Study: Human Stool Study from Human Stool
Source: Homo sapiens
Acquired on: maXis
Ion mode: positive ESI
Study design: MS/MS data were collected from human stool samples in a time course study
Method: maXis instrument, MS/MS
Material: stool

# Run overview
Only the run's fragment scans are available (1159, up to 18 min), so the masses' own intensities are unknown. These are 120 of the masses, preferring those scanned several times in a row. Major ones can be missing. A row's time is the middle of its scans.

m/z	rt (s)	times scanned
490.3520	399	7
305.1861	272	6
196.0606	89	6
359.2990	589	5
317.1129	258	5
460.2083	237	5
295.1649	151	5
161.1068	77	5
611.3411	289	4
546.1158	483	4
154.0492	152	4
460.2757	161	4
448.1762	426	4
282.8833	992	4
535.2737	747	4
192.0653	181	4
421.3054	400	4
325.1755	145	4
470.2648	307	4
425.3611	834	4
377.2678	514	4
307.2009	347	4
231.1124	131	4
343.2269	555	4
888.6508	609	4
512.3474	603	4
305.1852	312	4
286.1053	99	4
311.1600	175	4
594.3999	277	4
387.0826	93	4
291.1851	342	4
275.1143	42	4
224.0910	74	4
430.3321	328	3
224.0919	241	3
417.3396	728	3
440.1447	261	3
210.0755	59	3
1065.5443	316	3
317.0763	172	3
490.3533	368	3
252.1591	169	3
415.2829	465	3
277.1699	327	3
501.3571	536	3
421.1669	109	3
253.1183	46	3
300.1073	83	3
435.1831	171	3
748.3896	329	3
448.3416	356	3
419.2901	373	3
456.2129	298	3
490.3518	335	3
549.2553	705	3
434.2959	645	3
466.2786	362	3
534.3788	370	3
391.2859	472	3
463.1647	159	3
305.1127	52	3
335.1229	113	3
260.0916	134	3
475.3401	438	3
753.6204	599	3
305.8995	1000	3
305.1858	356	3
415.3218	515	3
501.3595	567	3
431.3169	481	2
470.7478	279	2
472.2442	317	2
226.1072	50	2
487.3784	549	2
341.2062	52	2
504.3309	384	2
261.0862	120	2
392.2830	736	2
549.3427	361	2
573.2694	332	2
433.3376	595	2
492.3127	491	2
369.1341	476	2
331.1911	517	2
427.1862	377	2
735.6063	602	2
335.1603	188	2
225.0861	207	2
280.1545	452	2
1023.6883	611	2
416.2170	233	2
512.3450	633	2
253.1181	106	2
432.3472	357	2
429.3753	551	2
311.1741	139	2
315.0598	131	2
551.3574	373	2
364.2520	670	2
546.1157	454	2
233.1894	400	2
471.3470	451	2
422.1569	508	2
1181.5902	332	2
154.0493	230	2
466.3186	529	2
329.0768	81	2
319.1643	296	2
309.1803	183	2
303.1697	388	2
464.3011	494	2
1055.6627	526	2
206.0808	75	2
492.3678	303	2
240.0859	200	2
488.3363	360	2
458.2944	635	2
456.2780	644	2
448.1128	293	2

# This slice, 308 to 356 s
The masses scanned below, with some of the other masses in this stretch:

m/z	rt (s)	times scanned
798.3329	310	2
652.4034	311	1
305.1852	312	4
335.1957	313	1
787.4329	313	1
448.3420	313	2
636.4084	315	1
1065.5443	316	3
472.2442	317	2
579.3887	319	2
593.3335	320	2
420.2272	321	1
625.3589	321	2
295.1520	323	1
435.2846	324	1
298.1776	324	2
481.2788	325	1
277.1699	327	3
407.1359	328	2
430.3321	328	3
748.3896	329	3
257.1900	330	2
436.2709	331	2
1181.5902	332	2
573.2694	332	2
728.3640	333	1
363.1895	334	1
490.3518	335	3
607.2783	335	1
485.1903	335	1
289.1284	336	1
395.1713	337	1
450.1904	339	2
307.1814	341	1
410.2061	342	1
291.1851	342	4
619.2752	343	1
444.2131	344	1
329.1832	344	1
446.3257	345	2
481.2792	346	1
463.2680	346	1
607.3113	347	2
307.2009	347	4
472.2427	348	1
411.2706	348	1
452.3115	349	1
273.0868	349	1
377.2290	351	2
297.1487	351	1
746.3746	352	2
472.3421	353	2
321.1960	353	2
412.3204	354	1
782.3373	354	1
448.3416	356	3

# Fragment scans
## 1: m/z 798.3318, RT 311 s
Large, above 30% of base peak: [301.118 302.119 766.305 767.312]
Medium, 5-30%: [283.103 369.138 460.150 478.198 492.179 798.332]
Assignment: Precursor loses CH4O to 766.305. No formula scored well. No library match.

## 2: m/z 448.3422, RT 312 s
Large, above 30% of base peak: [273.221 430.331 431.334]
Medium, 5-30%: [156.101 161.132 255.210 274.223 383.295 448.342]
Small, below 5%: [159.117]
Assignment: Composition C27H46NO4+; not identified further. Likely class: Steroids and steroid derivatives.
Assigned peaks:
  m/z 156.101 C8H14NO2+
  m/z 159.117 C12H15+
  m/z 161.132 C12H17+
  m/z 255.210 C19H27+
  m/z 273.221 C19H29O+
  m/z 383.295 C26H39O2+
  m/z 430.331 C27H44NO3+ loss of H2O
  m/z 448.342 C27H46NO4+ precursor

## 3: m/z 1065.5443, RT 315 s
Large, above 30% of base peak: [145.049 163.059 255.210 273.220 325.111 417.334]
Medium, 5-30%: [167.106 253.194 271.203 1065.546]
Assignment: Composition C51H85O23+; not identified further. Likely class: Steroids and steroid derivatives.
Assigned peaks:
  m/z 145.049 C6H9O4+
  m/z 163.059 C6H11O5+
  m/z 167.106 C10H15O2+
  m/z 253.194 C19H25+
  m/z 255.210 C19H27+
  m/z 273.220 C19H29O+
  m/z 325.111 C12H21O10+
  m/z 417.334 C27H45O3+
  m/z 1065.546 C51H85O23+ precursor

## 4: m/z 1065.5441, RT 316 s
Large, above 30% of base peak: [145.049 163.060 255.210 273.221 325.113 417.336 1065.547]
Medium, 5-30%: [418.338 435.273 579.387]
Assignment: Composition C51H85O23+; not identified further. Likely class: Steroids and steroid derivatives.
Assigned peaks:
  m/z 145.049 C6H9O4+
  m/z 163.060 C6H11O5+
  m/z 255.210 C19H27+
  m/z 273.221 C19H29O+
  m/z 325.113 C12H21O10+
  m/z 417.336 C27H45O3+
  m/z 435.273 C25H39O6+
  m/z 1065.547 C51H85O23+ precursor

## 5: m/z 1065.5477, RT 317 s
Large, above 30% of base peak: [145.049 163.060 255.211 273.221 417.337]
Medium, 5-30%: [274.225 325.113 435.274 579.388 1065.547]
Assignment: Composition C51H85O23+; not identified further. Likely class: Steroids and steroid derivatives.
Assigned peaks:
  m/z 145.049 C6H9O4+
  m/z 163.060 C6H11O5+
  m/z 255.211 C19H27+
  m/z 273.221 C19H29O+
  m/z 325.113 C12H21O10+
  m/z 417.337 C27H45O3+
  m/z 435.274 C25H39O6+
  m/z 1065.547 C51H85O23+ precursor

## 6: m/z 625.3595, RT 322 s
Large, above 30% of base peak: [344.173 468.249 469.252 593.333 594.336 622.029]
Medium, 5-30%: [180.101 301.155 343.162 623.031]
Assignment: Likely formula C34H48N4O7 ([M+H]+, ion C34H49N4O7+). Likely class: Tetrapyrroles and derivatives.
Assigned peaks:
  m/z 180.101 C10H14NO2+
  m/z 301.155 C17H21N2O3+
  m/z 344.173 C19H24N2O4+•
  m/z 593.333 C33H45N4O6+ loss of CH4O

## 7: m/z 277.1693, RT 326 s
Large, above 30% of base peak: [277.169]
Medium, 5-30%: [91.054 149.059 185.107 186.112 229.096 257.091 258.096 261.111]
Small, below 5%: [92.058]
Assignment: Composition C19H21N2+; not identified further.

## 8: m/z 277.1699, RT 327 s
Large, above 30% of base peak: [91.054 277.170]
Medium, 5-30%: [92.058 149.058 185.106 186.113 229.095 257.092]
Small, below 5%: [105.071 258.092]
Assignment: Composition C19H21N2+; not identified further.
Assigned peaks:
  m/z 91.054 C7H7+
  m/z 105.071 C8H9+
  m/z 185.106 C12H13N2+ loss of C7H8
  m/z 277.170 C19H21N2+ precursor

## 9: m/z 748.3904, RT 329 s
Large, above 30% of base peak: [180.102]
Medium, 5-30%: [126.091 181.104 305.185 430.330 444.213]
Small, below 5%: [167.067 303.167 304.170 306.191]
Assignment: Level 4: C42H47F2N9O2 | [M+H]+.
Assigned peaks:
  m/z 126.091 C7H12NO+

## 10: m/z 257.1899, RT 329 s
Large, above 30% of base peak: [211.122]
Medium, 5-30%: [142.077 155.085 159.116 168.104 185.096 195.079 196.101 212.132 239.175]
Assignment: Best ion formula, uncertain: C18H25O+. Much of the strong signal is not assigned to this ion.

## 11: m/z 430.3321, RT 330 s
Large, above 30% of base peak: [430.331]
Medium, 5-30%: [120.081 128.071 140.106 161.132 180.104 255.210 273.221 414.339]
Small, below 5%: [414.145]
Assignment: Composition C27H44NO3+; not identified further.

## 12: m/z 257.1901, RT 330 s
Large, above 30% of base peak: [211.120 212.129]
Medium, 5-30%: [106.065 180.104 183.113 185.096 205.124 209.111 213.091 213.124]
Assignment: Best ion formula, uncertain: C18H25O+. This scan alone may not settle the call. Much of the strong signal is not assigned to this ion.

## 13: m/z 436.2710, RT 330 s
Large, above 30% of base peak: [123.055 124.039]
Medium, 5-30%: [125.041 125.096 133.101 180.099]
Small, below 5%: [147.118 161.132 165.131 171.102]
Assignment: Best ion formula, uncertain: C24H38NO6+. This spectrum alone may not be enough to confirm it.
Assigned peaks:
  m/z 125.096 C8H13O+
  m/z 133.101 C10H13+
  m/z 147.118 C11H15+
  m/z 171.102 C9H15O3+

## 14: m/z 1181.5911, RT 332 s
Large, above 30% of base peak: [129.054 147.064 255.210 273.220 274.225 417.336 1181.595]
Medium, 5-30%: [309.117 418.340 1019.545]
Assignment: Composition C56H93O26+; not identified further. Likely class: Steroids and steroid derivatives.
Assigned peaks:
  m/z 129.054 C6H9O3+
  m/z 147.064 C6H11O4+
  m/z 255.210 C19H27+
  m/z 273.220 C19H29O+
  m/z 309.117 C12H21O9+
  m/z 417.336 C27H45O3+
  m/z 1181.595 C56H93O26+ precursor

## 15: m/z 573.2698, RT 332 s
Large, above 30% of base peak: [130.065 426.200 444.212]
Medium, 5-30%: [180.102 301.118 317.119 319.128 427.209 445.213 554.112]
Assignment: Best ion formula, uncertain: C32H37N4O6+.
Assigned peaks:
  m/z 130.065 C9H8N+
  m/z 180.102 C10H14NO2+
  m/z 301.118 C16H17N2O4+
  m/z 319.128 C16H19N2O5+
  m/z 426.200 C23H28N3O5+
  m/z 427.209 C25H31O6+
  m/z 444.212 C23H30N3O6+

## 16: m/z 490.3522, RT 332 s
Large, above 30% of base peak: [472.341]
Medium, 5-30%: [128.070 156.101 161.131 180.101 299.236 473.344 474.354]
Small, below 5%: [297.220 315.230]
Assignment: Best ion formula, uncertain: C29H48NO5+.
Assigned peaks:
  m/z 128.070 C6H10NO2+
  m/z 156.101 C8H14NO2+
  m/z 161.131 C12H17+
  m/z 180.101 C10H14NO2+
  m/z 297.220 C21H29O+
  m/z 299.236 C21H31O+
  m/z 315.230 C21H31O2+
  m/z 472.341 C29H46NO4+ loss of H2O

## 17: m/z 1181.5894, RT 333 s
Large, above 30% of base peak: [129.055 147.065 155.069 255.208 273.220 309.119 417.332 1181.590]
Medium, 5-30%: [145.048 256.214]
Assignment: Composition C56H93O26+; not identified further. Likely class: Steroids and steroid derivatives.
Assigned peaks:
  m/z 129.055 C6H9O3+
  m/z 147.065 C6H11O4+
  m/z 155.069 C8H11O3+
  m/z 273.220 C19H29O+
  m/z 309.119 C12H21O9+
  m/z 1181.590 C56H93O26+ precursor

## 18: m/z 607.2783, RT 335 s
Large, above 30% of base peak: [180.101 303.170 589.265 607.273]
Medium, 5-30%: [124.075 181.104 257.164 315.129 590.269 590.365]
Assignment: Best ion formula, uncertain: C31H43O12+. This spectrum alone may not be enough to confirm it. Much of the strong signal is not assigned to this ion.

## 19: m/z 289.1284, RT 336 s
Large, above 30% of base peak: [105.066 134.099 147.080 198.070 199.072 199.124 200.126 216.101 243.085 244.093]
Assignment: Precursor loses C2H6O to 243.085. No formula scored well. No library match.

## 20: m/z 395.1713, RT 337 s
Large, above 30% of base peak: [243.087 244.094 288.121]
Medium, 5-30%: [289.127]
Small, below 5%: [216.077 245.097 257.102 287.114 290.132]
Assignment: Best ion formula, uncertain: C21H23N4O4+.
Assigned peaks:
  m/z 243.087 C12H11N4O2+
  m/z 244.094 C12H12N4O2+•
  m/z 289.127 C14H17N4O3+

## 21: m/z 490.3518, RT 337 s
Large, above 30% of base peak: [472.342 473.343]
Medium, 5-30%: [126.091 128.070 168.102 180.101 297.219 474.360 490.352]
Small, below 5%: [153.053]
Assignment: Best ion formula, uncertain: C29H48NO5+.
Assigned peaks:
  m/z 126.091 C7H12NO+
  m/z 128.070 C6H10NO2+
  m/z 168.102 C9H14NO2+
  m/z 180.101 C10H14NO2+
  m/z 297.219 C21H29O+
  m/z 472.342 C29H46NO4+ loss of H2O
  m/z 490.352 C29H48NO5+ precursor

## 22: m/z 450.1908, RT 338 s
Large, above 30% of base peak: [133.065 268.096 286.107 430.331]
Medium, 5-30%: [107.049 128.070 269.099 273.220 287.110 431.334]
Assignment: Best ion formula, uncertain: C26H28NO6+.
Assigned peaks:
  m/z 107.049 C7H7O+
  m/z 128.070 C6H10NO2+
  m/z 133.065 C9H9O+
  m/z 268.096 C16H14NO3+
  m/z 286.107 C16H16NO4+

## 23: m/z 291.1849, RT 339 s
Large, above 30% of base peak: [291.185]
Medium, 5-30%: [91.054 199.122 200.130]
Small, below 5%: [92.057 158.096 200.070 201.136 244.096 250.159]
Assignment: Composition C20H23N2+; not identified further.
Assigned peaks:
  m/z 91.054 C7H7+
  m/z 199.122 C13H15N2+ loss of C7H8
  m/z 200.130 C13H16N2+•
  m/z 250.159 C18H20N+ loss of C2H3N
  m/z 291.185 C20H23N2+ precursor

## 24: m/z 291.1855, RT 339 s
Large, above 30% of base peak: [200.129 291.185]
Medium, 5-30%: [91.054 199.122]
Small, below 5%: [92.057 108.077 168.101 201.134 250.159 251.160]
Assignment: Composition C20H23N2+; not identified further.
Assigned peaks:
  m/z 91.054 C7H7+
  m/z 199.122 C13H15N2+ loss of C7H8
  m/z 200.129 C13H16N2+•
  m/z 250.159 C18H20N+ loss of C2H3N
  m/z 291.185 C20H23N2+ precursor

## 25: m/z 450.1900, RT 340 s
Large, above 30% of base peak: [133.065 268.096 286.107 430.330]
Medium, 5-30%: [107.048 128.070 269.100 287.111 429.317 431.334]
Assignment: Best ion formula, uncertain: C26H28NO6+.
Assigned peaks:
  m/z 107.048 C7H7O+
  m/z 128.070 C6H10NO2+
  m/z 133.065 C9H9O+
  m/z 268.096 C16H14NO3+
  m/z 286.107 C16H16NO4+

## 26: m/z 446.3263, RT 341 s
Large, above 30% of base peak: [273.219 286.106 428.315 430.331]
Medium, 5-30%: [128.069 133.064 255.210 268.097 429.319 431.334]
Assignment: Composition C27H44NO4+; not identified further.

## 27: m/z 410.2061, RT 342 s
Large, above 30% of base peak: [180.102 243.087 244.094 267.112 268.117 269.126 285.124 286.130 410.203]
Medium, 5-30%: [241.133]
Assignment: No formula scored well. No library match.

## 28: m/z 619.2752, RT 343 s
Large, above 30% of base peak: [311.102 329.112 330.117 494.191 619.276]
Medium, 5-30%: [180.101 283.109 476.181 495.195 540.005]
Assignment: Likely formula C33H38N4O8 ([M+H]+, ion C33H39N4O8+). Likely class: Tetrapyrroles and derivatives.
Assigned peaks:
  m/z 180.101 C10H14NO2+
  m/z 283.109 C16H15N2O3+
  m/z 311.102 C17H15N2O4+
  m/z 329.112 C17H17N2O5+
  m/z 476.181 C26H26N3O6+
  m/z 494.191 C26H28N3O7+
  m/z 495.195 C30H27N2O5+
  m/z 619.276 C33H39N4O8+ precursor

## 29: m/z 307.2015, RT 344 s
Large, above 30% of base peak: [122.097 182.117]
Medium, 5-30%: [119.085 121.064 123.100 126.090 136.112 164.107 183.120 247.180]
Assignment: Best ion formula, uncertain: C17H27N2O3+.
Assigned peaks:
  m/z 119.085 C9H11+
  m/z 121.064 C8H9O+
  m/z 122.097 C8H12N+
  m/z 126.090 C7H12NO+
  m/z 136.112 C9H14N+
  m/z 164.107 C10H14NO+
  m/z 182.117 C10H16NO2+
  m/z 247.180 C15H23N2O+ loss of C2H4O2

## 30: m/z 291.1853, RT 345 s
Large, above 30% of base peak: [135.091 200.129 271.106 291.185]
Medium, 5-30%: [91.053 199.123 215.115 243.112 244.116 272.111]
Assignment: Composition C20H23N2+; not identified further. This scan alone may not settle the call.

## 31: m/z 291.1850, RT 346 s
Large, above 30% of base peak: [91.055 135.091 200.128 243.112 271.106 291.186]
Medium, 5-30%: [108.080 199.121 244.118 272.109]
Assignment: Composition C20H23N2+; not identified further. This scan alone may not settle the call.

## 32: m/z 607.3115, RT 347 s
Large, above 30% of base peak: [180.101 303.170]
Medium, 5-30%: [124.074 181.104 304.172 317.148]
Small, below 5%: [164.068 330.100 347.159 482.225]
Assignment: Likely formula C33H42N4O7 ([M+H]+, ion C33H43N4O7+). Likely class: Tetrapyrroles and derivatives. This scan alone may not settle the call.
Assigned peaks:
  m/z 180.101 C10H14NO2+
  m/z 303.170 C17H23N2O3+
  m/z 317.148 C17H21N2O4+

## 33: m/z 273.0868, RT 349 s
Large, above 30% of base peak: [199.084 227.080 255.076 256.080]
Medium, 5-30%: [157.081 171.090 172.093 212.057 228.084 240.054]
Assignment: Likely formula C14H12N2O4 ([M+H]+, ion C14H13N2O4+).
Assigned peaks:
  m/z 212.057 C12H8N2O2+•
  m/z 227.080 C13H11N2O2+ loss of CH2O2
  m/z 240.054 C13H8N2O3+•
  m/z 255.076 C14H11N2O3+ loss of H2O

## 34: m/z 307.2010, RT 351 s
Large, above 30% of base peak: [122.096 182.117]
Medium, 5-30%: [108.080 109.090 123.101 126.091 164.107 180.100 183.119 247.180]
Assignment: Best ion formula, uncertain: C17H27N2O3+.
Assigned peaks:
  m/z 108.080 C7H10N+
  m/z 122.096 C8H12N+
  m/z 126.091 C7H12NO+
  m/z 164.107 C10H14NO+
  m/z 182.117 C10H16NO2+
  m/z 247.180 C15H23N2O+ loss of C2H4O2

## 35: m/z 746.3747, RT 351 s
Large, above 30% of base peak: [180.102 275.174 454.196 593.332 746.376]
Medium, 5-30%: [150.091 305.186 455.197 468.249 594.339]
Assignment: Ranked ion formulas (unconfirmed): C34H56N3O15+ 0.08. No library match.

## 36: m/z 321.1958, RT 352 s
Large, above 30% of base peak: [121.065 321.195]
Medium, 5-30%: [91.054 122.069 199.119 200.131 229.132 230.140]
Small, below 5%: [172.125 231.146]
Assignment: Best ion formula, uncertain: C21H25N2O+. This scan alone may not settle the call.
Assigned peaks:
  m/z 91.054 C7H7+
  m/z 121.065 C8H9O+
  m/z 230.140 C14H18N2O+•
  m/z 321.195 C21H25N2O+ precursor

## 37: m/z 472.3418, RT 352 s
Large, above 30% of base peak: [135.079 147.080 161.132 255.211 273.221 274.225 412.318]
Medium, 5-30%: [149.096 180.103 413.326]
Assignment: Composition C29H46NO4+; not identified further.
Assigned peaks:
  m/z 135.079 C9H11O+
  m/z 147.080 C10H11O+
  m/z 149.096 C10H13O+
  m/z 161.132 C12H17+
  m/z 255.211 C19H27+
  m/z 273.221 C19H29O+
  m/z 412.318 C27H42NO2+ loss of C2H4O2
  m/z 413.326 C27H43NO2+•

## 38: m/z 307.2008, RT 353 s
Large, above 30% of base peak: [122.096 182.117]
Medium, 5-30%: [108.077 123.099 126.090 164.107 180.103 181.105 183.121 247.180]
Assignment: Best ion formula, uncertain: C17H27N2O3+.
Assigned peaks:
  m/z 122.096 C8H12N+
  m/z 164.107 C10H14NO+
  m/z 180.103 C10H14NO2+
  m/z 182.117 C10H16NO2+
  m/z 247.180 C15H23N2O+ loss of C2H4O2

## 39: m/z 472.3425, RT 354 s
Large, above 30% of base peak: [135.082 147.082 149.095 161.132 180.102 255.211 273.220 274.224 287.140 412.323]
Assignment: Best ion formula, uncertain: C29H46NO4+.

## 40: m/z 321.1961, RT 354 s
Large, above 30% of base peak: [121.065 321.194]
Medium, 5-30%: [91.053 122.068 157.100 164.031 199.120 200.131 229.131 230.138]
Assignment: Best ion formula, uncertain: C21H25N2O+.
Assigned peaks:
  m/z 91.053 C7H7+
  m/z 121.065 C8H9O+
  m/z 157.100 C12H13+
  m/z 321.194 C21H25N2O+ precursor

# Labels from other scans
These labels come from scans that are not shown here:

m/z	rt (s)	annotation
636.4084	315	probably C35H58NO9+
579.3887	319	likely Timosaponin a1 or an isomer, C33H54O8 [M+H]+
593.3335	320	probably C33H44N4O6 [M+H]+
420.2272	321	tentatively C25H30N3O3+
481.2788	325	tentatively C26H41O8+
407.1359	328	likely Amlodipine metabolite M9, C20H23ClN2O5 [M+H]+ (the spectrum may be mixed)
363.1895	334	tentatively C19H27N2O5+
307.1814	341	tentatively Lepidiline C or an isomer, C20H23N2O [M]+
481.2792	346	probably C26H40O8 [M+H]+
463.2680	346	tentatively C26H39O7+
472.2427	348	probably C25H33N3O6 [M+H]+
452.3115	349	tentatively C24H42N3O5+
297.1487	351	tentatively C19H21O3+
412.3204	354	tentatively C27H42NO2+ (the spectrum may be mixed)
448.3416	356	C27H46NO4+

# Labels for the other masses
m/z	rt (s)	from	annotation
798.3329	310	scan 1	unknown
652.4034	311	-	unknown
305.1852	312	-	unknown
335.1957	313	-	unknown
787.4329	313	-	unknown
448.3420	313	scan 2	C27H46NO4+
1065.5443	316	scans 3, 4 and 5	C51H85O23+
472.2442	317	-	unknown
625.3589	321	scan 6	probably C34H48N4O7 [M+H]+
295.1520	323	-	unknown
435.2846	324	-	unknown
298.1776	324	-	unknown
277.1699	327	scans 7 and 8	probably C19H21N2+
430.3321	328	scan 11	probably C27H44NO3+
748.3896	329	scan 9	probably C42H47F2N9O2 [M+H]+
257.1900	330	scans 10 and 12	tentatively C18H25O+ (the spectrum may be mixed)
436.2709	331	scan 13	tentatively C24H38NO6+
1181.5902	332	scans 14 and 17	C56H93O26+
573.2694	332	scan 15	tentatively C32H37N4O6+
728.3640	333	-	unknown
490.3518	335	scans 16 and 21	tentatively C29H48NO5+
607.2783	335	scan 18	tentatively C31H43O12+ (the spectrum may be mixed)
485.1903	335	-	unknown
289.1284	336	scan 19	unknown
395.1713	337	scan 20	tentatively C21H23N4O4+
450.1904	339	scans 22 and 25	tentatively C26H28NO6+
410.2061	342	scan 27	unknown
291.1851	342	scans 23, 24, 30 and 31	C20H23N2+
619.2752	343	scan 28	probably C33H38N4O8 [M+H]+
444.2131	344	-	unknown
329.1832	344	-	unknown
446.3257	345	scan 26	probably C27H44NO4+
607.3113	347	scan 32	probably C33H42N4O7 [M+H]+
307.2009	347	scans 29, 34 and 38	tentatively C17H27N2O3+
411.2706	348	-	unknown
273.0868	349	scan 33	probably C14H12N2O4 [M+H]+
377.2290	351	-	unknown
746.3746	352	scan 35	unknown
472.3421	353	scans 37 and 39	C29H46NO4+
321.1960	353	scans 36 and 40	tentatively C21H25N2O+
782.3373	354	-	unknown